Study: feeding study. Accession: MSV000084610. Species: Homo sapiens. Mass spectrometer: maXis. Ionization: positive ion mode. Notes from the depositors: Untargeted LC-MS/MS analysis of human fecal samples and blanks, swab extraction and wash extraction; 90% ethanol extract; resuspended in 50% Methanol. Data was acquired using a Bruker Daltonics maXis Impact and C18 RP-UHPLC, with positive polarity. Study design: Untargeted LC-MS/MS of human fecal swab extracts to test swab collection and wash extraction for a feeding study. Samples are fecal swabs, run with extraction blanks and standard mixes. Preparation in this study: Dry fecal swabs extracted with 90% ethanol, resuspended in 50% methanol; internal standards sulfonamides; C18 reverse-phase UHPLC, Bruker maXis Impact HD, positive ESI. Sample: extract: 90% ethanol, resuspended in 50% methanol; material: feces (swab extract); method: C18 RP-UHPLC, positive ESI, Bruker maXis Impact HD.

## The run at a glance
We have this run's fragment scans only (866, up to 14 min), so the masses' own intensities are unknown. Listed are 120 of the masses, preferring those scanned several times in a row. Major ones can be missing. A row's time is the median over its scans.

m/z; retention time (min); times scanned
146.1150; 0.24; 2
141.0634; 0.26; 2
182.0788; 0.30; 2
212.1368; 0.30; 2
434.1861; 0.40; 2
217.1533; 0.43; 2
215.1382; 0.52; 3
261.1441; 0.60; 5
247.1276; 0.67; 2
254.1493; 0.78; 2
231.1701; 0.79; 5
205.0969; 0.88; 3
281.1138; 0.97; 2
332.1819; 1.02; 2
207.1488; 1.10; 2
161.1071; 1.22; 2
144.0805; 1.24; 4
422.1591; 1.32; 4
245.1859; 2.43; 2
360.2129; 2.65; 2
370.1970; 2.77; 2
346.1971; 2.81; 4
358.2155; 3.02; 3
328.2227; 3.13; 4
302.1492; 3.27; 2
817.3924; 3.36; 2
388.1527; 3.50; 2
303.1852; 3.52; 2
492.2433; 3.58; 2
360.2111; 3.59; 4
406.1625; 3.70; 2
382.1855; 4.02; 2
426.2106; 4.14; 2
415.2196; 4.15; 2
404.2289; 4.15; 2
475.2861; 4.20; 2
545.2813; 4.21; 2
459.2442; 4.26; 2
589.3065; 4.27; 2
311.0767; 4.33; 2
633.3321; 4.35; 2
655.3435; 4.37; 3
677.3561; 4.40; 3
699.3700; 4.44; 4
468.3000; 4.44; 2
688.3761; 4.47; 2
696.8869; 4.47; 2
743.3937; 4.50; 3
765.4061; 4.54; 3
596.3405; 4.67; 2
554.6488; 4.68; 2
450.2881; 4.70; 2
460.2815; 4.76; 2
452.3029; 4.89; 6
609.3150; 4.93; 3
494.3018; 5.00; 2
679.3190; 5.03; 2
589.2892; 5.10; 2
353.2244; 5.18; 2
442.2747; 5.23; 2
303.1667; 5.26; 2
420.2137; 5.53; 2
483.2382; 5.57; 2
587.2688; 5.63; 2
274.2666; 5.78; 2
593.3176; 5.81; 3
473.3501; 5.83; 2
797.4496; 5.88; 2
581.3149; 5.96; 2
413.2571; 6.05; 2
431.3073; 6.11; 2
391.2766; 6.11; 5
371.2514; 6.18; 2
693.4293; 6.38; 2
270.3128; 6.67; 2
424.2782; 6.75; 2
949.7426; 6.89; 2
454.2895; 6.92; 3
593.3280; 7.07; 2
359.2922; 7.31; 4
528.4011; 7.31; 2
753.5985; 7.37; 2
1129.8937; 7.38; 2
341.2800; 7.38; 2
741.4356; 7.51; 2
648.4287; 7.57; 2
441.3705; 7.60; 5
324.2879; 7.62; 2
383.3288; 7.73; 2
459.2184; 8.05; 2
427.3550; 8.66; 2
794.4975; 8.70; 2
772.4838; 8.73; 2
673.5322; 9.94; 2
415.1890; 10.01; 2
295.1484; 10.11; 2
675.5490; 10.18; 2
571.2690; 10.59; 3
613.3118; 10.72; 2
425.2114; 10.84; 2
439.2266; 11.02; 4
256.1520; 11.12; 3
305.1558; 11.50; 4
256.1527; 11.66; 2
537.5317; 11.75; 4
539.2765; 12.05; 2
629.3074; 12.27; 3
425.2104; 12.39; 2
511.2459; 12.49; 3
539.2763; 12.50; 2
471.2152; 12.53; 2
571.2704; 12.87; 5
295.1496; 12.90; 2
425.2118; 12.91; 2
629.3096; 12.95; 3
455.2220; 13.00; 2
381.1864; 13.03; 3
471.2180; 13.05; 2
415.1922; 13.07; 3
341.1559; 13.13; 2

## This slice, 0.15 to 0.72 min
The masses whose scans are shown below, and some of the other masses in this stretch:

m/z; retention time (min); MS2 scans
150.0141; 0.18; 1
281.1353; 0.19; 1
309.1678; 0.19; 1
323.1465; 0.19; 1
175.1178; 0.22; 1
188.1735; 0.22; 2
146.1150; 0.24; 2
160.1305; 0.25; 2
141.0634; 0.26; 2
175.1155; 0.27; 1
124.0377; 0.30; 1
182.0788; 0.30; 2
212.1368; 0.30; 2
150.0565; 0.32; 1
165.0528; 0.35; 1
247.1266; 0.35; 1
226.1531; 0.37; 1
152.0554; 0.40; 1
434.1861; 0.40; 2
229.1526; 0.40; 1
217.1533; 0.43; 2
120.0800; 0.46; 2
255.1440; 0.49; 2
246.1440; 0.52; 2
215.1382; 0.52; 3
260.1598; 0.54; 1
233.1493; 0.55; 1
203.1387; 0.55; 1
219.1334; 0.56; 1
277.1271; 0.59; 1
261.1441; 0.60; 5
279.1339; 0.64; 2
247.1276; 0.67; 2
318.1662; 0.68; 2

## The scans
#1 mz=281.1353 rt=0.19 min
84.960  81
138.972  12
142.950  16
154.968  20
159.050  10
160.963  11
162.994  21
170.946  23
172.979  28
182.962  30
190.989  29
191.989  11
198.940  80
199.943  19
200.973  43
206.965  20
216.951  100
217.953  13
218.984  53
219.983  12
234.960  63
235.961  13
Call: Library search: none. No confident formula.

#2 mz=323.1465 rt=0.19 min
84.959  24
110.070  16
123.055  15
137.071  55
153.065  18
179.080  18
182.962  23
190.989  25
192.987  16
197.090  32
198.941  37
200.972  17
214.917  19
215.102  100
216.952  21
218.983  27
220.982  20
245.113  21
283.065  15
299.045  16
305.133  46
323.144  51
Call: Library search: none. Ranked ion formulas (unconfirmed): C12H23N2O8+ 0.08.

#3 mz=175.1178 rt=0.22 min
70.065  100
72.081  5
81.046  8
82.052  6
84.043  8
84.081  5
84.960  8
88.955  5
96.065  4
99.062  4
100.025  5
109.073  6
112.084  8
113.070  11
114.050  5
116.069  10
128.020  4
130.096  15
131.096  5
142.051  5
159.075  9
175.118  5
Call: [M+H]+ of C6H14N4O2, probably Arginine, NC(N)=NCCCC(N)C(=O)O. Likely class: Carboxylic acids and derivatives.
Structure candidates for C6H14N4O2 [M+H]+, most likely first: Arginine, NC(N)=NCCCC(N)C(=O)O (0.70); something else (0.30)
Peak assignments: 70.065 = C4H8N+; 72.081 = C4H10N+; 81.046 = C4H5N2+; 84.043 = C4H6NO+; 84.081 = C5H10N+; 113.070 = C5H9N2O+; 130.096 = C5H12N3O+; 175.118 = C6H15N4O2+ (precursor)

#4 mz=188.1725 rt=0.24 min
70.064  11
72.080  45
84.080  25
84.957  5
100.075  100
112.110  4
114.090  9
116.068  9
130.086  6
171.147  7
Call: [M+H]+ of C9H21N3O, probably N1-Acetylspermidine, CC(=O)NCCCNCCCCN. Likely class: Carboximidic acids and derivatives.
Structure candidates for C9H21N3O [M+H]+, most likely first: N1-Acetylspermidine, CC(=O)NCCCNCCCCN (0.85); something else (0.15)
Peak assignments: 70.064 = C4H8N+; 72.080 = C4H10N+; 84.080 = C5H10N+; 100.075 = C5H10NO+; 112.110 = C7H14N+; 114.090 = C6H12NO+; 171.147 = C9H19N2O+

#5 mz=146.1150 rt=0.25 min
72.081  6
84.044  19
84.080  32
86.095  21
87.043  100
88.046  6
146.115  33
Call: Ion formula C7H16NO2+; adduct and structure open.
Peak assignments: 72.081 = C4H10N+; 84.044 = C4H6NO+; 84.080 = C5H10N+; 86.095 = C5H12N+; 87.043 = C4H7O2+; 146.115 = C7H16NO2+ (precursor)

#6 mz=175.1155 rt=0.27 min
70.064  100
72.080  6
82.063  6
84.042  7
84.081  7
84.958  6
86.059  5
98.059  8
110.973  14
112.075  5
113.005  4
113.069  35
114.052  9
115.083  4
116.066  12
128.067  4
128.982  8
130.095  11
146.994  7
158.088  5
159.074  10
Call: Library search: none. No confident formula. Neutral losses: CH3NO to 130.095. Fragments with one fitting formula: 86.059 C4H8NO+.

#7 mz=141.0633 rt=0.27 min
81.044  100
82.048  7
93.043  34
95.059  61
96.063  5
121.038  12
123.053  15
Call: Ion C6H9N2O2+, likely [M+H]+ of C6H8N2O2; structure open.
Structure candidates for C6H8N2O2 [M+H]+, most likely first: imidazole propionate, O=C(O)CCc1c[nH]cn1 (0.36); 1-hydroxy-3-(1H-imidazol-4-yl)propan-2-one, O=C(CO)Cc1c[nH]cn1 (0.04); something else (0.60)
Peak assignments: 81.044 = C4H5N2+; 93.043 = C5H5N2+; 95.059 = C5H7N2+

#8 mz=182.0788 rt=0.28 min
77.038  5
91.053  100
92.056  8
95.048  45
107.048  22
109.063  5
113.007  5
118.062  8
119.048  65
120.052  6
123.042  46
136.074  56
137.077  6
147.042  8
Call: Best structure, with high confidence: Tyrosine, NC(Cc1ccc(O)cc1)C(=O)O (C9H11NO3, [M+H]+). Likely class: Carboxylic acids and derivatives.
Structure candidates for C9H11NO3 [M+H]+, most likely first: Tyrosine, NC(Cc1ccc(O)cc1)C(=O)O (0.91); something else (0.09)
Peak assignments: 77.038 = C6H5+ phenyl; 91.053 = C7H7+ benzyl/tropylium; 95.048 = C6H7O+; 107.048 = C7H7O+ hydroxybenzyl; 109.063 = C7H9O+; 119.048 = C8H7O+; 136.074 = C8H10NO+ tyrosine immonium

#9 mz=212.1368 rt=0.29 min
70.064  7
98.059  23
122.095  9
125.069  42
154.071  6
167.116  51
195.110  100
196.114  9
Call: Ion formula C10H18N3O2+; adduct and structure open. Likely class: Carboxylic acids and derivatives.
Structure candidates, most likely first: NCCCC1NC(=O)C2CCCN2C1=O as [M+H]+ (0.21); 3,6-bis(prop-2-enyl)piperazine-2,5-dione, C=CCC1NC(=O)C(CC=C)NC1=O as [M+NH4]+ (0.06); C=CCC1NC(=O)C2CCCN2C1=O as [M+NH4]+ (0.05); O=C1C2CCCN2C(=O)C2CCCN12 as [M+NH4]+ (0.03); something else (0.65)
Peak assignments: 70.064 = C4H8N+; 98.059 = C5H8NO+; 122.095 = C8H12N+; 125.069 = C6H9N2O+; 167.116 = C9H15N2O+; 195.110 = C10H15N2O2+

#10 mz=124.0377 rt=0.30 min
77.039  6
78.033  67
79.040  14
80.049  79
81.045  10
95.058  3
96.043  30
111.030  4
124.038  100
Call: [M+H]+ of C6H5NO2, probably nicotinic acid, O=C(O)c1cccnc1.
Structure candidates for C6H5NO2 [M+H]+, most likely first: nicotinic acid, O=C(O)c1cccnc1 (0.89); something else (0.11)
Peak assignments: 78.033 = C5H4N+; 80.049 = C5H6N+; 96.043 = C5H6NO+; 124.038 = C6H6NO2+ (precursor)

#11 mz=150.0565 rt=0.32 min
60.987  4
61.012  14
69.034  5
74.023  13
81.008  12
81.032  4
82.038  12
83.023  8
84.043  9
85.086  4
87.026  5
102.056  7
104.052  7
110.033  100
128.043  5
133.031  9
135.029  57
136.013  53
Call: Ion formula C5H12NO2S+; adduct and structure open. A better scan would help confirm this. Some main peaks are unassigned, so the spectrum may be mixed.

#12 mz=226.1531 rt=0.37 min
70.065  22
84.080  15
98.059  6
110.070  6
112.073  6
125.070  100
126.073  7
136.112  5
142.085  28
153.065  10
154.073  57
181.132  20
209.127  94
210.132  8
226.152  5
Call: Ion C11H20N3O2+, likely [M+H]+ of C11H19N3O2; structure open. Likely class: Carboxylic acids and derivatives. A better scan would help confirm this.
Peak assignments: 70.065 = C4H8N+; 84.080 = C5H10N+; 98.059 = C5H8NO+; 110.070 = C5H8N3+; 125.070 = C6H9N2O+; 136.112 = C9H14N+; 142.085 = C7H12NO2+; 153.065 = C7H9N2O2+; 181.132 = C10H17N2O+; 209.127 = C11H17N2O2+; 226.152 = C11H20N3O2+ (precursor)

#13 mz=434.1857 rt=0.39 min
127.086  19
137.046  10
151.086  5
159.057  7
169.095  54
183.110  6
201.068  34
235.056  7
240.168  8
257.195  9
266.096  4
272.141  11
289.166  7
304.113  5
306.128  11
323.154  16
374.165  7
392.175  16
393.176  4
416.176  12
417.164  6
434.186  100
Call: Ion C17H32N5O4S2+, likely [M+H]+ of C17H31N5O4S2; structure open. A better scan would help confirm this.
Peak assignments: 127.086 = C6H11N2O+; 151.086 = C8H11N2O+; 159.057 = C6H11N2OS+; 374.165 = C15H28N5O2S2+; 392.175 = C15H30N5O3S2+; 416.176 = C17H30N5O3S2+; 417.164 = C17H29N4O4S2+; 434.186 = C17H32N5O4S2+ (precursor)

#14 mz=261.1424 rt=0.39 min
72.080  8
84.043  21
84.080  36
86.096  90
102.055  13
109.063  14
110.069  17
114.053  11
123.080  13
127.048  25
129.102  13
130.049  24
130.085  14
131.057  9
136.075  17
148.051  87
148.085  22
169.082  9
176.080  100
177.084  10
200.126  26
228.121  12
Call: Ion C11H21N2O5+, likely [M+H]+ of C11H20N2O5; structure open. Likely class: Carboxylic acids and derivatives. A better scan would help confirm this.
Peak assignments: 72.080 = C4H10N+; 84.043 = C4H6NO+; 84.080 = C5H10N+; 86.096 = C5H12N+; 102.055 = C4H8NO2+; 109.063 = C7H9O+; 114.053 = C5H8NO2+; 127.048 = C5H7N2O2+; 129.102 = C6H13N2O+; 130.049 = C5H8NO3+; 130.085 = C6H12NO2+; 136.075 = C8H10NO+; 169.082 = C4H13N2O5+; 200.126 = C10H18NO3+

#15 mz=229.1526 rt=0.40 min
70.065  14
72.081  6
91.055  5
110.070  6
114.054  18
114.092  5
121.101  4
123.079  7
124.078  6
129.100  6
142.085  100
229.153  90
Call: Best ion formula, uncertain: C11H21N2O3+. A better scan would help confirm this.
Peak assignments: 70.065 = C4H8N+; 72.081 = C4H10N+; 91.055 = C7H7+; 114.054 = C5H8NO2+; 114.092 = C6H12NO+; 121.101 = C9H13+; 129.100 = C6H13N2O+; 142.085 = C7H12NO2+; 229.153 = C11H21N2O3+ (precursor)

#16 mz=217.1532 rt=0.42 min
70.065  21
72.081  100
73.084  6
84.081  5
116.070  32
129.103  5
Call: Ion C10H21N2O3+, likely [M+H]+ of C10H20N2O3; structure open. Likely class: Carboxylic acids and derivatives.
Structure candidates for C10H20N2O3 [M+H]+, most likely first: Valylvaline, CC(C)C(N)C(=O)NC(C(=O)O)C(C)C (0.16); something else (0.84)
Peak assignments: 70.065 = C4H8N+; 72.081 = C4H10N+; 84.081 = C5H10N+; 116.070 = C5H10NO2+; 129.103 = C6H13N2O+

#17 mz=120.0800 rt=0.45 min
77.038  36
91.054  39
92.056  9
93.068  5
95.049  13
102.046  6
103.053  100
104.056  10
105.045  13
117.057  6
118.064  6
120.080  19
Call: Ion formula C8H10N+; adduct and structure open.
Peak assignments: 77.038 = C6H5+; 91.054 = C7H7+; 93.068 = C7H9+; 103.053 = C8H7+; 120.080 = C8H10N+ (precursor)

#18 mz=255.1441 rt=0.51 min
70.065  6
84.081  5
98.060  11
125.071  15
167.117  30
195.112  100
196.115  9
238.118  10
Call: Ion formula C11H19N4O3+; adduct and structure open.
Structure candidates for C11H18N4O3 [M+H]+, most likely first: NC(O)=NCCCC1NC(=O)C2CCCN2C1=O (in silico) (0.12); something else (0.88)
Peak assignments: 70.065 = C4H8N+; 84.081 = C5H10N+; 98.060 = C5H8NO+; 125.071 = C6H9N2O+; 167.117 = C9H15N2O+; 195.112 = C10H15N2O2+; 238.118 = C11H16N3O3+

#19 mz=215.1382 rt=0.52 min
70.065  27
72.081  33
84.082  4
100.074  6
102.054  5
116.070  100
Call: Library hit: Valylproline; C10H18N2O3; [M+H]+; CC(C)C(N)C(=O)N1CCCC1C(=O)O.
Peak assignments: 70.065 = C4H8N+ pyrrolinium (proline/pyrrolidine immonium); 72.081 = C4H10N+ valine immonium; 84.082 = C5H10N+; 116.070 = C5H10NO2+

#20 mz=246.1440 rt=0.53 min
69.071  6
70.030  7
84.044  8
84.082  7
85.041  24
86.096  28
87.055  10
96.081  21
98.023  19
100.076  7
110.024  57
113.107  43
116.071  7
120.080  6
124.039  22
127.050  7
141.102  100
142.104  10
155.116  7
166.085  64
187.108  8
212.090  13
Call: [M+H]+ of C10H19N3O4; a weak lead is Asn-Leu, CC(C)CC(NC(=O)C(N)CC(N)=O)C(=O)O or something close to it. Likely class: Carboxylic acids and derivatives.
Peak assignments: 69.071 = C5H9+; 70.030 = C3H4NO+; 84.044 = C4H6NO+; 84.082 = C5H10N+; 85.041 = C3H5N2O+; 86.096 = C5H12N+; 87.055 = C3H7N2O+; 96.081 = C6H10N+; 98.023 = C4H4NO2+; 100.076 = C5H10NO+; 110.024 = C5H4NO2+; 113.107 = C6H13N2+; 116.071 = C5H10NO2+; 120.080 = C8H10N+; 124.039 = C6H6NO2+; 127.050 = C5H7N2O2+; 141.102 = C7H13N2O+; 155.116 = C8H15N2O+; 166.085 = C9H12NO2+; 187.108 = C8H15N2O3+

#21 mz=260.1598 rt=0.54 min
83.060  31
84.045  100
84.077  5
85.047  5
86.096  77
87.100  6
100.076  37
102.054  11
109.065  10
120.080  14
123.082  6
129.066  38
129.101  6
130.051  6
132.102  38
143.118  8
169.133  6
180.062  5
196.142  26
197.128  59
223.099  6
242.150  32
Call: [M+H]+ of C11H21N3O4; a weak lead is Gln-Leu, CC(C)CC(NC(=O)C(N)CCC(N)=O)C(=O)O or something close to it. Likely class: Carboxylic acids and derivatives.
Peak assignments: 83.060 = C4H7N2+; 84.045 = C4H6NO+; 86.096 = C5H12N+; 100.076 = C5H10NO+; 102.054 = C4H8NO2+; 109.065 = C7H9O+; 120.080 = C8H10N+; 129.066 = C5H9N2O2+; 129.101 = C6H13N2O+; 130.051 = C5H8NO3+; 132.102 = C6H14NO2+; 143.118 = C7H15N2O+; 169.133 = C9H17N2O+; 196.142 = C10H18N3O+; 197.128 = C10H17N2O2+; 242.150 = C11H20N3O3+

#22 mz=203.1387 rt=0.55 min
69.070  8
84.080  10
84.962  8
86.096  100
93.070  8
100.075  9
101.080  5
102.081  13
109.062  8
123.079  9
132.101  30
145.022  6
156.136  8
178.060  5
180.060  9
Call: [M+H]+ of C9H18N2O3; a weak lead is Ala-Leu, CC(C)CC(NC(=O)C(C)N)C(=O)O or something close to it.
Peak assignments: 69.070 = C5H9+; 84.080 = C5H10N+; 86.096 = C5H12N+; 93.070 = C7H9+; 100.075 = C5H10NO+; 109.062 = C2H9N2O3+; 132.101 = C6H14NO2+

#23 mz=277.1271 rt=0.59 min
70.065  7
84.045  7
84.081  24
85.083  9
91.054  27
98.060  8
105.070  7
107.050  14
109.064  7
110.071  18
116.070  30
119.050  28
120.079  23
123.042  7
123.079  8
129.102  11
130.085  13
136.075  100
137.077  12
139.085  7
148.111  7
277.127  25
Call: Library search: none. Ranked ion formulas (unconfirmed): C13H17N4O3+ 0.08. Fragments with one fitting formula: 116.070 C5H10NO2+, 84.081 C5H10N+, 84.045 C4H6NO+, 70.065 C4H8N+.

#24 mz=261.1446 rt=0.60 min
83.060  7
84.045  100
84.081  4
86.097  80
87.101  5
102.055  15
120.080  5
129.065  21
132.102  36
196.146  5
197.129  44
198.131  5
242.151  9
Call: Ion C11H21N2O5+, likely [M+H]+ of C11H20N2O5; structure open. Likely class: Carboxylic acids and derivatives.
Structure candidates for C11H20N2O5 [M+H]+, most likely first: glutamylisoleucine, CCC(C)C(NC(=O)C(N)CCC(=O)O)C(=O)O (0.43); Glu-Leu, CC(C)CC(NC(=O)C(N)CCC(=O)O)C(=O)O (0.03); gamma-Glu-Ile, CCC(C)C(NC(=O)CCC(N)C(=O)O)C(=O)O (0.03); something else (0.51)
Peak assignments: 83.060 = C4H7N2+; 84.045 = C4H6NO+; 84.081 = C5H10N+; 86.097 = C5H12N+; 102.055 = C4H8NO2+; 120.080 = C8H10N+; 129.065 = C5H9N2O2+; 132.102 = C6H14NO2+; 197.129 = C10H17N2O2+

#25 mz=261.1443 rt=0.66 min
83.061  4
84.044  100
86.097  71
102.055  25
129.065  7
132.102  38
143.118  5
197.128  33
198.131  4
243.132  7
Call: Ion C11H21N2O5+, likely [M+H]+ of C11H20N2O5; structure open. Likely class: Carboxylic acids and derivatives.
Structure candidates for C11H20N2O5 [M+H]+, most likely first: Glu-Leu, CC(C)CC(NC(=O)C(N)CCC(=O)O)C(=O)O (0.50); glutamylisoleucine, CCC(C)C(NC(=O)C(N)CCC(=O)O)C(=O)O (0.04); something else (0.46)
Peak assignments: 83.061 = C4H7N2+; 84.044 = C4H6NO+; 86.097 = C5H12N+; 102.055 = C4H8NO2+; 129.065 = C5H9N2O2+; 132.102 = C6H14NO2+; 143.118 = C7H15N2O+; 197.128 = C10H17N2O2+; 243.132 = C11H19N2O4+

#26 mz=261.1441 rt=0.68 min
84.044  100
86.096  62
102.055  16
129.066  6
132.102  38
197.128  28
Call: Ion C11H21N2O5+, likely [M+H]+ of C11H20N2O5; structure open.
Structure candidates for C11H20N2O5 [M+H]+, most likely first: Glu-Leu, CC(C)CC(NC(=O)C(N)CCC(=O)O)C(=O)O (0.50); glutamylisoleucine, CCC(C)C(NC(=O)C(N)CCC(=O)O)C(=O)O (0.04); something else (0.46)
Peak assignments: 84.044 = C4H6NO+; 86.096 = C5H12N+; 102.055 = C4H8NO2+; 129.066 = C5H9N2O2+; 132.102 = C6H14NO2+; 197.128 = C10H17N2O2+

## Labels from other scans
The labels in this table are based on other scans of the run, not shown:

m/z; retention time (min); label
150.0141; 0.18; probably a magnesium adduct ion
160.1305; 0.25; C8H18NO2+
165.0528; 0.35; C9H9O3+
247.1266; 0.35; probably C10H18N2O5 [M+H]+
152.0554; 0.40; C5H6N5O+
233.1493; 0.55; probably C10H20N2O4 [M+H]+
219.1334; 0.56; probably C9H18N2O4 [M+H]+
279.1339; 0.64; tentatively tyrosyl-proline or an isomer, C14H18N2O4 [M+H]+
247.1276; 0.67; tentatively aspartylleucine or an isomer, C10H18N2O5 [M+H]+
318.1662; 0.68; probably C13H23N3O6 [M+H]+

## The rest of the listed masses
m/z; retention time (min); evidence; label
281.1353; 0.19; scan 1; not assigned
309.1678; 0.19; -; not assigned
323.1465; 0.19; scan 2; not assigned
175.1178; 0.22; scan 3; likely Arginine, C6H14N4O2 [M+H]+
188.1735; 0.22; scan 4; likely N1-Acetylspermidine, C9H21N3O [M+H]+
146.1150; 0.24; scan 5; C7H16NO2+
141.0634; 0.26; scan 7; probably C6H8N2O2 [M+H]+
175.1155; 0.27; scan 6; not assigned
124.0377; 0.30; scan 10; likely nicotinic acid, C6H5NO2 [M+H]+
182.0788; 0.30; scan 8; Tyrosine, C9H11NO3 [M+H]+
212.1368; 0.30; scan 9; C10H18N3O2+
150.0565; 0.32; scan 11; probably C5H12NO2S+ (the spectrum may be mixed)
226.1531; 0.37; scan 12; probably C11H19N3O2 [M+H]+
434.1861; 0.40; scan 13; probably C17H31N5O4S2 [M+H]+
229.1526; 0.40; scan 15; tentatively C11H21N2O3+
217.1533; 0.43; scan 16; probably C10H20N2O3 [M+H]+
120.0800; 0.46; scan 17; C8H10N+
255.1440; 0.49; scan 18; C11H19N4O3+
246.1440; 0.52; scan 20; tentatively Asn-Leu or an isomer, C10H19N3O4 [M+H]+
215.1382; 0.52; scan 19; putatively Valylproline, C10H18N2O3 [M+H]+
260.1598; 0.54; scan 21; tentatively Gln-Leu or an isomer, C11H21N3O4 [M+H]+
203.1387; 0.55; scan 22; tentatively Ala-Leu or an isomer, C9H18N2O3 [M+H]+
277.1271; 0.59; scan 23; not assigned
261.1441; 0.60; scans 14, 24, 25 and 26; probably C11H20N2O5 [M+H]+